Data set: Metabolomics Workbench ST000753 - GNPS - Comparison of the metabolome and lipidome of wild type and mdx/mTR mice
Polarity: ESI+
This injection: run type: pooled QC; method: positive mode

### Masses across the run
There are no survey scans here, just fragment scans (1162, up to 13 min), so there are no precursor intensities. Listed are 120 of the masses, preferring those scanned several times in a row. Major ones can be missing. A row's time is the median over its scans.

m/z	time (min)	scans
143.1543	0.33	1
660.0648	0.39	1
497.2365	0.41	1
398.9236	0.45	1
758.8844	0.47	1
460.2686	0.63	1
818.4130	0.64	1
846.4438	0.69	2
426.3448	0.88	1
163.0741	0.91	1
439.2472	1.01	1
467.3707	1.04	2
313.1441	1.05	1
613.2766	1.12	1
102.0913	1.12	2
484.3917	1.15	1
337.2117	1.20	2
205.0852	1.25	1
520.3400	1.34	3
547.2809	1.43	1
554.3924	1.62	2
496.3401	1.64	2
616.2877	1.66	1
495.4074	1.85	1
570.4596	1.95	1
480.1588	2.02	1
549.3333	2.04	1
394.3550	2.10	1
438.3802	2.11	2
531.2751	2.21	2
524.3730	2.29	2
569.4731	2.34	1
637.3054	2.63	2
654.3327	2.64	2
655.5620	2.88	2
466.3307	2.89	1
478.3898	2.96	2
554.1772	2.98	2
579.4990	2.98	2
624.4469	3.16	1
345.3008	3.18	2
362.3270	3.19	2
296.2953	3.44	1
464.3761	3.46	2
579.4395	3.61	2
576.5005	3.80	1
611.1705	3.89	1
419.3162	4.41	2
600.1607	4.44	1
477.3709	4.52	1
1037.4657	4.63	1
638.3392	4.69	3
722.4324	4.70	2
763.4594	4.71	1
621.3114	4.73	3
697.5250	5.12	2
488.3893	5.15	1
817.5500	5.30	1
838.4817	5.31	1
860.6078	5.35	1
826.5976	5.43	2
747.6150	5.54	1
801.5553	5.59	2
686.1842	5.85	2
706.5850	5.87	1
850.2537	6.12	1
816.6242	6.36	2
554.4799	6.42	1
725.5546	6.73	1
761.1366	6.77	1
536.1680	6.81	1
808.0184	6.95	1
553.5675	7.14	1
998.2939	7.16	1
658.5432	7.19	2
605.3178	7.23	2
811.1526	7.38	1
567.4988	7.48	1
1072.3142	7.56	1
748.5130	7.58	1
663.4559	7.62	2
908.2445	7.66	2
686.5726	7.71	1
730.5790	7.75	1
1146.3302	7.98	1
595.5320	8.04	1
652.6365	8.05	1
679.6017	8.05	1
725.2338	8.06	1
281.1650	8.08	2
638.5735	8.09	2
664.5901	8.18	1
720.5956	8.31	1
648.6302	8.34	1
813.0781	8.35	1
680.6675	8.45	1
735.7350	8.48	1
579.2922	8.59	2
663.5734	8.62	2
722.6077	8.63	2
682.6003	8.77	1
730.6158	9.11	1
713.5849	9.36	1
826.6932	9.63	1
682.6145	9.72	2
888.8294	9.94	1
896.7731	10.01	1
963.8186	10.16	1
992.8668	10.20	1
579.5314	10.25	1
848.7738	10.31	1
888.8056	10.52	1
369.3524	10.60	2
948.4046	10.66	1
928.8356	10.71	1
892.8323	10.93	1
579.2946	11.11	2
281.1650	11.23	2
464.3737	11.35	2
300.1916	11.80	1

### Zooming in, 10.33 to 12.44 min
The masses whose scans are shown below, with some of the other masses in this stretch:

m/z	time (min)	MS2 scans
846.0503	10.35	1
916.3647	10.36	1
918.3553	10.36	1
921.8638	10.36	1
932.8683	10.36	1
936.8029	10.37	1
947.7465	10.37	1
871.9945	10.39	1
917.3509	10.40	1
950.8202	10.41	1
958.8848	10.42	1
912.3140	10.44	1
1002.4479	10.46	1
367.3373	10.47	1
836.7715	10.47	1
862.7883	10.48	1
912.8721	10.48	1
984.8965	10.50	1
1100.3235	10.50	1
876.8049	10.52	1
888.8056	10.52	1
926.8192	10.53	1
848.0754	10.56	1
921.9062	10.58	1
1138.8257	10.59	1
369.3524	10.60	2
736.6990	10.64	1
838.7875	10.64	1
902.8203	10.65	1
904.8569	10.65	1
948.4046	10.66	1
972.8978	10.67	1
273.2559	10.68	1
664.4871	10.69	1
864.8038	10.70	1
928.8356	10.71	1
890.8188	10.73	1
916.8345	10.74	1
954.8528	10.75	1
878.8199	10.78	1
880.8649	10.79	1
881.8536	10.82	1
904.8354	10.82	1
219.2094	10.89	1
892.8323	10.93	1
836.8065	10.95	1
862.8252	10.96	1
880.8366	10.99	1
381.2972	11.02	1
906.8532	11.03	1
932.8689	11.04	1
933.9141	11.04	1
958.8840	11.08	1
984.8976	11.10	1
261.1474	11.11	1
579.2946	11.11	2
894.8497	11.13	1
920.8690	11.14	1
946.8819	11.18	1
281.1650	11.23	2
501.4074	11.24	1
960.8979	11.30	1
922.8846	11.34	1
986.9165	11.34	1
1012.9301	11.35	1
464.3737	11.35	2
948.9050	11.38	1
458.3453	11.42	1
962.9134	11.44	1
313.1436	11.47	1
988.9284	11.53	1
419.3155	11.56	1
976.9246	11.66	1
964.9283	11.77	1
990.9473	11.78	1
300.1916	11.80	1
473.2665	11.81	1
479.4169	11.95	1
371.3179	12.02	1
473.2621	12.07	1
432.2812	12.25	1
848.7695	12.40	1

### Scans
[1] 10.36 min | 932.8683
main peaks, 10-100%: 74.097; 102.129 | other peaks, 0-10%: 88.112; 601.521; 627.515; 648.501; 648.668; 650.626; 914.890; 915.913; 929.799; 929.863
Ion formula probably C59H114NO6+. Estimated probability 0.80.

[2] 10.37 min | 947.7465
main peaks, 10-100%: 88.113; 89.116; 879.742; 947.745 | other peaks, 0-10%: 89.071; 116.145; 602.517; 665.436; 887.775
Ion formula probably C59H104KO6+. Another ion of the same compound would help confirm this.

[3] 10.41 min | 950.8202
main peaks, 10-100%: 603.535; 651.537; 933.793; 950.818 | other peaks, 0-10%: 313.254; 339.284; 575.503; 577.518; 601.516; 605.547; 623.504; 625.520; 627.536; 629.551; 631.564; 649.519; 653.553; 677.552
Level 3: TG 58:7 | C61H104O6 | [M+NH4]+. Sum composition; the individual chains are not resolved.
Fragment ions:
- m/z 313.254 C22H33O+
- m/z 575.503 C37H67O4+
- m/z 577.518 C37H69O4+
- m/z 603.535 C39H71O4+
- m/z 623.504 C41H67O4+
- m/z 625.520 C41H69O4+
- m/z 627.536 C41H71O4+
- m/z 629.551 C41H73O4+
- m/z 631.564 C41H75O4+
- m/z 649.519 C43H69O4+
- m/z 651.537 C43H71O4+
- m/z 653.553 C43H73O4+
- m/z 677.552 C45H73O4+
- m/z 933.793 C61H105O6+ (loss of NH3)
- m/z 950.818 precursor

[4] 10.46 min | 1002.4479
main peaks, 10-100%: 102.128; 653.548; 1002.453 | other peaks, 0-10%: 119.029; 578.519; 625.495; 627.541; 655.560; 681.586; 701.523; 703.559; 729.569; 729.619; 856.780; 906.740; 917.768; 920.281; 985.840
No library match. Formula: undetermined. By mass alone: 102.128 C6H16N+.

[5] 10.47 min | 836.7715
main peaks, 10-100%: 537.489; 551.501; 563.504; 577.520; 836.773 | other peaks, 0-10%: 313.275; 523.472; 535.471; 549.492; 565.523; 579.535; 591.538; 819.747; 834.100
[M+NH4]+ of TG 49:1, C52H98O6 (rule-based lipid annotation).
Fragment ions:
- m/z 523.472 C33H63O4+
- m/z 535.471 C34H63O4+
- m/z 537.489 C34H65O4+
- m/z 551.501 C35H67O4+
- m/z 563.504 C36H67O4+
- m/z 577.520 C37H69O4+
- m/z 579.535 C37H71O4+
- m/z 591.538 C38H71O4+
- m/z 836.773 precursor

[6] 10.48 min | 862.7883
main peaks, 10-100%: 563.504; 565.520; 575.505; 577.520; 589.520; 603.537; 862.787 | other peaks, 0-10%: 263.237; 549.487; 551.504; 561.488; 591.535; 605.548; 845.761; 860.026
Level 3: TG 51:2 | C54H100O6 | [M+NH4]+. Only the total of carbons and double bonds is known.
Fragment ions:
- m/z 549.487 C35H65O4+
- m/z 561.488 C36H65O4+
- m/z 563.504 C36H67O4+
- m/z 565.520 C36H69O4+
- m/z 575.505 C37H67O4+
- m/z 577.520 C37H69O4+
- m/z 589.520 C38H69O4+
- m/z 591.535 C38H71O4+
- m/z 603.537 C39H71O4+
- m/z 845.761 C54H101O6+ (loss of NH3)
- m/z 862.787 precursor

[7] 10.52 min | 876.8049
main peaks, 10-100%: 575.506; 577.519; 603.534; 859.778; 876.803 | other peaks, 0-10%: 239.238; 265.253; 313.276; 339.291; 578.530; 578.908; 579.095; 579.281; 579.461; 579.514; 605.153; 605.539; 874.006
Lipid: TG 52:2 (C55H102O6, [M+NH4]+). Only the total of carbons and double bonds is known.
Fragment ions:
- m/z 265.253 C18H33O+
- m/z 339.291 C21H39O3+
- m/z 575.506 C37H67O4+
- m/z 577.519 C37H69O4+
- m/z 579.461 C35H63O6+
- m/z 603.534 C39H71O4+
- m/z 859.778 C55H103O6+ (loss of NH3)
- m/z 876.803 precursor

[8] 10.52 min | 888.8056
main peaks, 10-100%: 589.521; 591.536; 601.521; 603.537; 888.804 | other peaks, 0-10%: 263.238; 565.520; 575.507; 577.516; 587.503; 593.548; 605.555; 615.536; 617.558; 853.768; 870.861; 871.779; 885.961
[M+NH4]+ of TG 53:3, C56H102O6 (rule-based lipid annotation).
Fragment ions:
- m/z 575.507 C37H67O4+
- m/z 577.516 C37H69O4+
- m/z 587.503 C38H67O4+
- m/z 589.521 C38H69O4+
- m/z 591.536 C38H71O4+
- m/z 601.521 C39H69O4+
- m/z 603.537 C39H71O4+
- m/z 615.536 C40H71O4+
- m/z 871.779 C56H103O6+ (loss of NH3)
- m/z 888.804 precursor

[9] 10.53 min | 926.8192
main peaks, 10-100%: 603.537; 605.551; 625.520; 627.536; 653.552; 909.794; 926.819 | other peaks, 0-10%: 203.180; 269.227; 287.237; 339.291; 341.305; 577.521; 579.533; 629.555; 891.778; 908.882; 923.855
triacylglycerol; TG 56:5; C59H104O6; [M+NH4]+.
Fragment ions:
- m/z 203.180 C15H23+
- m/z 269.227 C20H29+
- m/z 287.237 C20H31O+
- m/z 339.291 C21H39O3+
- m/z 341.305 C21H41O3+
- m/z 577.521 C37H69O4+
- m/z 579.533 C37H71O4+
- m/z 603.537 C39H71O4+
- m/z 605.551 C39H73O4+
- m/z 625.520 C41H69O4+
- m/z 627.536 C41H71O4+
- m/z 653.552 C43H73O4+
- m/z 891.778 C59H103O5+ (loss of H2O + NH3)
- m/z 909.794 C59H105O6+ (loss of NH3)
- m/z 926.819 precursor

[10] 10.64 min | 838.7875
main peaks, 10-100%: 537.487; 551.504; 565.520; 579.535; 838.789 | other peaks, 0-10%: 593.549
[M+NH4]+ of TG 49:0, C52H100O6 (rule-based lipid annotation).
Fragment ions:
- m/z 537.487 C34H65O4+
- m/z 551.504 C35H67O4+
- m/z 565.520 C36H69O4+
- m/z 579.535 C37H71O4+
- m/z 593.549 C38H73O4+
- m/z 838.789 precursor

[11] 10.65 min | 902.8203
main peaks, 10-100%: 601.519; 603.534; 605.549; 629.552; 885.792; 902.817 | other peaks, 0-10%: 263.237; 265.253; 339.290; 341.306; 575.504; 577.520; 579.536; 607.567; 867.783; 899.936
[M+NH4]+ of TG 54:3, C57H104O6 (rule-based lipid annotation). Only the total of carbons and double bonds is known.
Fragment ions:
- m/z 339.290 C21H39O3+
- m/z 575.504 C37H67O4+
- m/z 577.520 C37H69O4+
- m/z 579.536 C37H71O4+
- m/z 601.519 C39H69O4+
- m/z 603.534 C39H71O4+
- m/z 605.549 C39H73O4+
- m/z 629.552 C41H73O4+
- m/z 867.783 C57H103O5+ (loss of H2O + NH3)
- m/z 885.792 C57H105O6+ (loss of NH3)
- m/z 902.817 precursor

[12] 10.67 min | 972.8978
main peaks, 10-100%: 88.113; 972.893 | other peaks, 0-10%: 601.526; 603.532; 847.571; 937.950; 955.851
Ion formula probably C62H118NO6+. Estimated probability 0.82.
Fragment ions:
- m/z 603.532 C39H71O4+
- m/z 972.893 precursor

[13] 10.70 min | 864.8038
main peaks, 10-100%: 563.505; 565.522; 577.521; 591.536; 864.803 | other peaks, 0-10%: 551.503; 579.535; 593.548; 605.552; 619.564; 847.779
Lipid: TG 51:1 (C54H102O6, [M+NH4]+). Sum composition; the individual chains are not resolved.
Fragment ions:
- m/z 551.503 C35H67O4+
- m/z 563.505 C36H67O4+
- m/z 565.522 C36H69O4+
- m/z 577.521 C37H69O4+
- m/z 579.535 C37H71O4+
- m/z 591.536 C38H71O4+
- m/z 593.548 C38H73O4+
- m/z 605.552 C39H73O4+
- m/z 864.803 precursor

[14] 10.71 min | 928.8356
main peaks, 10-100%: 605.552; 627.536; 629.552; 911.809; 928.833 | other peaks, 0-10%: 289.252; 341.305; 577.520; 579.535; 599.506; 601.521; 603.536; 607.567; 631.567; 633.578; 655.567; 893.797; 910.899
[M+NH4]+ of TG 56:4, C59H106O6 (rule-based lipid annotation).
Fragment ions:
- m/z 289.252 C20H33O+
- m/z 341.305 C21H41O3+
- m/z 577.520 C37H69O4+
- m/z 579.535 C37H71O4+
- m/z 599.506 C39H67O4+
- m/z 601.521 C39H69O4+
- m/z 603.536 C39H71O4+
- m/z 605.552 C39H73O4+
- m/z 607.567 C39H75O4+
- m/z 627.536 C41H71O4+
- m/z 629.552 C41H73O4+
- m/z 631.567 C41H75O4+
- m/z 655.567 C43H75O4+
- m/z 893.797 C59H105O5+ (loss of H2O + NH3)
- m/z 911.809 C59H107O6+ (loss of NH3)
- m/z 928.833 precursor

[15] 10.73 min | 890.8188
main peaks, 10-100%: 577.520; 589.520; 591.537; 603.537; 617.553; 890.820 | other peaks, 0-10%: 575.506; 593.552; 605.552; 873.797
Level 3: TG 53:2 | C56H104O6 | [M+NH4]+.
Fragment ions:
- m/z 575.506 C37H67O4+
- m/z 577.520 C37H69O4+
- m/z 589.520 C38H69O4+
- m/z 591.537 C38H71O4+
- m/z 593.552 C38H73O4+
- m/z 603.537 C39H71O4+
- m/z 605.552 C39H73O4+
- m/z 617.553 C40H73O4+
- m/z 890.820 precursor

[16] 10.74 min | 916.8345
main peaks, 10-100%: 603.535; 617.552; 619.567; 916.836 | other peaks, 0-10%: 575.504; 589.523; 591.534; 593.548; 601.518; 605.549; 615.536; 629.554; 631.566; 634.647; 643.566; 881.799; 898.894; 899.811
Level 3: TG 55:3 | C58H106O6 | [M+NH4]+.
Fragment ions:
- m/z 575.504 C37H67O4+
- m/z 591.534 C38H71O4+
- m/z 601.518 C39H69O4+
- m/z 603.535 C39H71O4+
- m/z 605.549 C39H73O4+
- m/z 615.536 C40H71O4+
- m/z 617.552 C40H73O4+
- m/z 619.567 C40H75O4+
- m/z 629.554 C41H73O4+
- m/z 634.647 C42H84NO2+
- m/z 643.566 C42H75O4+
- m/z 899.811 C58H107O6+ (loss of NH3)
- m/z 916.836 precursor

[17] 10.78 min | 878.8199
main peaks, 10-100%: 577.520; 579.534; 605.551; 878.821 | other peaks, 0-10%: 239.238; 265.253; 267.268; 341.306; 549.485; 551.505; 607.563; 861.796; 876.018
[M+NH4]+ of TG 52:1, C55H104O6 (rule-based lipid annotation).
Fragment ions:
- m/z 265.253 C18H33O+
- m/z 551.505 C35H67O4+
- m/z 577.520 C37H69O4+
- m/z 579.534 C37H71O4+
- m/z 605.551 C39H73O4+
- m/z 861.796 C55H105O6+ (loss of NH3)
- m/z 878.821 precursor

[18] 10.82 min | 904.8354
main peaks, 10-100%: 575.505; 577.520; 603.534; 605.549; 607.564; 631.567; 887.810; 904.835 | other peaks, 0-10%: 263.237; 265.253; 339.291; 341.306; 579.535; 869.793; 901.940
Level 3: TG 54:2 | C57H106O6 | [M+NH4]+.
Fragment ions:
- m/z 265.253 C18H33O+
- m/z 575.505 C37H67O4+
- m/z 577.520 C37H69O4+
- m/z 603.534 C39H71O4+
- m/z 605.549 C39H73O4+
- m/z 607.564 C39H75O4+
- m/z 631.567 C41H75O4+
- m/z 887.810 C57H107O6+ (loss of NH3)
- m/z 904.835 precursor

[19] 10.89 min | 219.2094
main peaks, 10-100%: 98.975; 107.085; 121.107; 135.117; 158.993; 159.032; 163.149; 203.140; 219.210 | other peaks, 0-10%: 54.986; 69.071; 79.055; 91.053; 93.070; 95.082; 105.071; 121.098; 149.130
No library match. Formula: undetermined. By mass alone: 135.117 C10H15+, 107.085 C8H11+, 93.070 C7H9+, 91.053 C7H7+, 79.055 C6H7+.

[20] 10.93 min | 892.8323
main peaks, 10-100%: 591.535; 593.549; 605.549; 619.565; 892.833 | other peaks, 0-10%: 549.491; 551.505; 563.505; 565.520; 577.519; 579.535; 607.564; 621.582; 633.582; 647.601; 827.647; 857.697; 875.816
Level 3: TG 53:1 | C56H106O6 | [M+NH4]+. Sum composition; the individual chains are not resolved.
Fragment ions:
- m/z 551.505 C35H67O4+
- m/z 563.505 C36H67O4+
- m/z 577.519 C37H69O4+
- m/z 579.535 C37H71O4+
- m/z 591.535 C38H71O4+
- m/z 593.549 C38H73O4+
- m/z 605.549 C39H73O4+
- m/z 607.564 C39H75O4+
- m/z 619.565 C40H75O4+
- m/z 892.833 precursor

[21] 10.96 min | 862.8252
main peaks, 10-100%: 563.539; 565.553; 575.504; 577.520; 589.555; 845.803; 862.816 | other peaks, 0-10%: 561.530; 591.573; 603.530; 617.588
[M+NH4]+ of TG O-52:2, C55H104O5; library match, given at the level the spectrum supports.
Fragment ions:
- m/z 563.539 C37H71O3+
- m/z 589.555 C39H73O3+
- m/z 862.816 precursor

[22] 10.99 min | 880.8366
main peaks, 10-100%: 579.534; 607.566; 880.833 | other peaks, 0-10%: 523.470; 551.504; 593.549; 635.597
[M+NH4]+ of TG 52:0, C55H106O6 (rule-based lipid annotation).
Fragment ions:
- m/z 551.504 C35H67O4+
- m/z 579.534 C37H71O4+
- m/z 593.549 C38H73O4+
- m/z 607.566 C39H75O4+
- m/z 880.833 precursor

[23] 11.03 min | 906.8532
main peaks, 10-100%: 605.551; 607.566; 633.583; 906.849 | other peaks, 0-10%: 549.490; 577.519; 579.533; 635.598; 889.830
triacylglycerol; TG 54:1; C57H108O6; [M+NH4]+.
Fragment ions:
- m/z 577.519 C37H69O4+
- m/z 605.551 C39H73O4+
- m/z 607.566 C39H75O4+
- m/z 633.583 C41H77O4+
- m/z 906.849 precursor

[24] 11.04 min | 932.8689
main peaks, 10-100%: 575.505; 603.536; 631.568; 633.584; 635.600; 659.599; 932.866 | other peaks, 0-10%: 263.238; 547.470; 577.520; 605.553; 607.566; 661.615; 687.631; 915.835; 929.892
triacylglycerol; TG 56:2; C59H110O6; [M+NH4]+.
Fragment ions:
- m/z 575.505 C37H67O4+
- m/z 577.520 C37H69O4+
- m/z 603.536 C39H71O4+
- m/z 605.553 C39H73O4+
- m/z 631.568 C41H75O4+
- m/z 633.584 C41H77O4+
- m/z 635.600 C41H79O4+
- m/z 659.599 C43H79O4+
- m/z 661.615 C43H81O4+
- m/z 915.835 C59H111O6+ (loss of NH3)
- m/z 932.866 precursor

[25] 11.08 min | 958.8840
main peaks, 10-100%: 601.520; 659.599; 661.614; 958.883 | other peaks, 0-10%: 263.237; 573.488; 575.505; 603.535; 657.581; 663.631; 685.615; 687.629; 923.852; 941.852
triacylglycerol; TG 58:3; C61H112O6; [M+NH4]+.
Fragment ions:
- m/z 573.488 C37H65O4+
- m/z 575.505 C37H67O4+
- m/z 601.520 C39H69O4+
- m/z 603.535 C39H71O4+
- m/z 657.581 C43H77O4+
- m/z 659.599 C43H79O4+
- m/z 661.614 C43H81O4+
- m/z 663.631 C43H83O4+
- m/z 685.615 C45H81O4+
- m/z 687.629 C45H83O4+
- m/z 941.852 C61H113O6+ (loss of NH3)
- m/z 958.883 precursor

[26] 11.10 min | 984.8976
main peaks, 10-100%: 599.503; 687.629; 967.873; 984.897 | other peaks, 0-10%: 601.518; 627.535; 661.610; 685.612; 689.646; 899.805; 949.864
[M+NH4]+ of TG 60:4, C63H114O6 (rule-based lipid annotation).
Fragment ions:
- m/z 599.503 C39H67O4+
- m/z 601.518 C39H69O4+
- m/z 685.612 C45H81O4+
- m/z 687.629 C45H83O4+
- m/z 689.646 C45H85O4+
- m/z 899.805 C58H107O6+ (loss of C5H11N)
- m/z 967.873 C63H115O6+ (loss of NH3)
- m/z 984.897 precursor

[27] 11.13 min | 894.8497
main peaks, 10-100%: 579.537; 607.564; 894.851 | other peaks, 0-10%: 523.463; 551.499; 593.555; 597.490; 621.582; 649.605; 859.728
Lipid: TG 53:0 (C56H108O6, [M+NH4]+).
Fragment ions:
- m/z 579.537 C37H71O4+
- m/z 607.564 C39H75O4+
- m/z 621.582 C40H77O4+
- m/z 894.851 precursor

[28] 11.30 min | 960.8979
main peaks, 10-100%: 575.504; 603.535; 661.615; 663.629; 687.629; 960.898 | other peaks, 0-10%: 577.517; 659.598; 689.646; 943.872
Lipid: TG 58:2 (C61H114O6, [M+NH4]+). Sum composition; the individual chains are not resolved.
Fragment ions:
- m/z 575.504 C37H67O4+
- m/z 577.517 C37H69O4+
- m/z 603.535 C39H71O4+
- m/z 659.598 C43H79O4+
- m/z 661.615 C43H81O4+
- m/z 663.629 C43H83O4+
- m/z 687.629 C45H83O4+
- m/z 689.646 C45H85O4+
- m/z 943.872 C61H115O6+ (loss of NH3)
- m/z 960.898 precursor

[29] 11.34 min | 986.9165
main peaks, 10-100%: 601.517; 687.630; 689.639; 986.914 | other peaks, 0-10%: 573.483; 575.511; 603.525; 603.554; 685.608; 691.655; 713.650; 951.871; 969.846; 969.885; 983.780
[M+NH4]+ of TG 60:3, C63H116O6 (rule-based lipid annotation). Only the total of carbons and double bonds is known.
Fragment ions:
- m/z 601.517 C39H69O4+
- m/z 687.630 C45H83O4+
- m/z 969.885 C63H117O6+ (loss of NH3)
- m/z 986.914 precursor

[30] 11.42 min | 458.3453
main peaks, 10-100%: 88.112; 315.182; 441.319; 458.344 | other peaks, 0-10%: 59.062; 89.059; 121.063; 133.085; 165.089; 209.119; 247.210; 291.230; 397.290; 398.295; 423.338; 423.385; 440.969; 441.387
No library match. Formula: undetermined. Precursor loses NH3 to 441.319. By mass alone: 89.059 C4H9O2+, 88.112 C5H14N+.

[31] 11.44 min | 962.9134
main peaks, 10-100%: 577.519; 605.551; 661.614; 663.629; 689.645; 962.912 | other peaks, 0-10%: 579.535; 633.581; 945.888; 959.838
[M+NH4]+ of TG 58:1, C61H116O6 (rule-based lipid annotation). Only the total of carbons and double bonds is known.
Fragment ions:
- m/z 577.519 C37H69O4+
- m/z 605.551 C39H73O4+
- m/z 633.581 C41H77O4+
- m/z 661.614 C43H81O4+
- m/z 663.629 C43H83O4+
- m/z 689.645 C45H85O4+
- m/z 962.912 precursor

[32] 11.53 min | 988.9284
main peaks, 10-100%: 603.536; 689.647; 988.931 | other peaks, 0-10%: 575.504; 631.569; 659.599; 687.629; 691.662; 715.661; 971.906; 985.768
Lipid: TG 60:2 (C63H118O6, [M+NH4]+).
Fragment ions:
- m/z 575.504 C37H67O4+
- m/z 603.536 C39H71O4+
- m/z 631.569 C41H75O4+
- m/z 687.629 C45H83O4+
- m/z 689.647 C45H85O4+
- m/z 691.662 C45H87O4+
- m/z 715.661 C47H87O4+
- m/z 988.931 precursor

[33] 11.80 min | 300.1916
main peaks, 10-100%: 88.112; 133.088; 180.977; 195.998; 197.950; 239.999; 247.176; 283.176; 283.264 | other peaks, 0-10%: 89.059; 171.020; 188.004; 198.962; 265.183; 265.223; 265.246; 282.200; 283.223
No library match. Formula: undetermined. By mass alone: 89.059 C4H9O2+, 88.112 C5H14N+.

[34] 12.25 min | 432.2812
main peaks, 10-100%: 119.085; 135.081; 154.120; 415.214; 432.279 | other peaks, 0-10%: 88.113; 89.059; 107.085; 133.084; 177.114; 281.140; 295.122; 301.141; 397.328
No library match. Formula: undetermined. By mass alone: 135.081 C9H11O+, 119.085 C9H11+, 88.113 C5H14N+.

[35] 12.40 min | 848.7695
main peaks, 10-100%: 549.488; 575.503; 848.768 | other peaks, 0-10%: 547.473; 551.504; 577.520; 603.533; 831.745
Lipid: TG 50:2 (C53H98O6, [M+NH4]+). Sum composition; the individual chains are not resolved.
Fragment ions:
- m/z 549.488 C35H65O4+
- m/z 551.504 C35H67O4+
- m/z 575.503 C37H67O4+
- m/z 577.520 C37H69O4+
- m/z 603.533 C39H71O4+
- m/z 831.745 C53H99O6+ (loss of NH3)
- m/z 848.768 precursor

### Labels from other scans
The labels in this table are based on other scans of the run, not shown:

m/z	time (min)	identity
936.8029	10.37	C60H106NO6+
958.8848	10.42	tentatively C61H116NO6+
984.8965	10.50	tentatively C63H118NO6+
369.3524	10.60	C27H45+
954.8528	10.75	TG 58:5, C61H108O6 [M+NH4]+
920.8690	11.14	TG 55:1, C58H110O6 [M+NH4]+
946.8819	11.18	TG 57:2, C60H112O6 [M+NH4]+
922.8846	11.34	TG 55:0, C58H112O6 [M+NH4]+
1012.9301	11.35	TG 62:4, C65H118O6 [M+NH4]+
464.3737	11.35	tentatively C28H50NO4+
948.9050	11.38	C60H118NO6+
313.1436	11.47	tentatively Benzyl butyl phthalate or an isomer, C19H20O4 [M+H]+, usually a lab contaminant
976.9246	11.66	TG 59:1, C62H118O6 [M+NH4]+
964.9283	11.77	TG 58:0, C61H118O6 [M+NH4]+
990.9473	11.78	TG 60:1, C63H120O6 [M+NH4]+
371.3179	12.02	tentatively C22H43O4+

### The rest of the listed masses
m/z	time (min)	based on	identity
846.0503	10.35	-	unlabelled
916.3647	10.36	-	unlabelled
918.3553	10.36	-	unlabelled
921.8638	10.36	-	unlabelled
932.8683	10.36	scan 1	tentatively C59H114NO6+
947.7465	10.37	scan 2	tentatively C59H104KO6+
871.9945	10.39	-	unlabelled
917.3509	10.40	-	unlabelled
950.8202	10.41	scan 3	TG 58:7, C61H104O6 [M+NH4]+
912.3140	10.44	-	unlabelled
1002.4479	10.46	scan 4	unlabelled
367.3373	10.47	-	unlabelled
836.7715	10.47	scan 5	TG 49:1, C52H98O6 [M+NH4]+
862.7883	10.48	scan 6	TG 51:2, C54H100O6 [M+NH4]+
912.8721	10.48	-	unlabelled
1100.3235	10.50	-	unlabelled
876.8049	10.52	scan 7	TG 52:2, C55H102O6 [M+NH4]+
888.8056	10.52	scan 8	TG 53:3, C56H102O6 [M+NH4]+
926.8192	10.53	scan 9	TG 56:5, C59H104O6 [M+NH4]+
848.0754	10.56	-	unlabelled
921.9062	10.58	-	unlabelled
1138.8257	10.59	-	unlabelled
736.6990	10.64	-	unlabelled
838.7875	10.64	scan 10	TG 49:0, C52H100O6 [M+NH4]+
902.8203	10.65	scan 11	TG 54:3, C57H104O6 [M+NH4]+
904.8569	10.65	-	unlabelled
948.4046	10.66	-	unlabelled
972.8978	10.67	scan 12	tentatively C62H118NO6+
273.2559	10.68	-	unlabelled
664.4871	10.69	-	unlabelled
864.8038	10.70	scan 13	TG 51:1, C54H102O6 [M+NH4]+
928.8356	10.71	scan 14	TG 56:4, C59H106O6 [M+NH4]+
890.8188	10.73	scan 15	TG 53:2, C56H104O6 [M+NH4]+
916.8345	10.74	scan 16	TG 55:3, C58H106O6 [M+NH4]+
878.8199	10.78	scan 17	TG 52:1, C55H104O6 [M+NH4]+
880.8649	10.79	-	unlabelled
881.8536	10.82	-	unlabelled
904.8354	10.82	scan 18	TG 54:2, C57H106O6 [M+NH4]+
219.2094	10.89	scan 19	unlabelled
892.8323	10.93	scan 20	TG 53:1, C56H106O6 [M+NH4]+
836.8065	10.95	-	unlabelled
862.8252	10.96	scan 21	putatively TG O-52:2, C55H104O5 [M+NH4]+
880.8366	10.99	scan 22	TG 52:0, C55H106O6 [M+NH4]+
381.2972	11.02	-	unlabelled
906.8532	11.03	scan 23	TG 54:1, C57H108O6 [M+NH4]+
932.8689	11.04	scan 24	TG 56:2, C59H110O6 [M+NH4]+
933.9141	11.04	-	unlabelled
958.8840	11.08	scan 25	TG 58:3, C61H112O6 [M+NH4]+
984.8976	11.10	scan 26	TG 60:4, C63H114O6 [M+NH4]+
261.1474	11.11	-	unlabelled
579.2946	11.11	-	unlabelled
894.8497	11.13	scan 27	TG 53:0, C56H108O6 [M+NH4]+
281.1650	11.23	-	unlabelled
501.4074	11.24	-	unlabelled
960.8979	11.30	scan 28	TG 58:2, C61H114O6 [M+NH4]+
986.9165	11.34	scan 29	TG 60:3, C63H116O6 [M+NH4]+
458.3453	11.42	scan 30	unlabelled
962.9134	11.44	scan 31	TG 58:1, C61H116O6 [M+NH4]+
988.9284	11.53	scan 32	TG 60:2, C63H118O6 [M+NH4]+
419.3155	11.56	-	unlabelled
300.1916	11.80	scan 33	unlabelled
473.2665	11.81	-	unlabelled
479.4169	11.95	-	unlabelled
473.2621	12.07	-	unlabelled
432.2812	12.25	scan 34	unlabelled
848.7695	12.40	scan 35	TG 50:2, C53H98O6 [M+NH4]+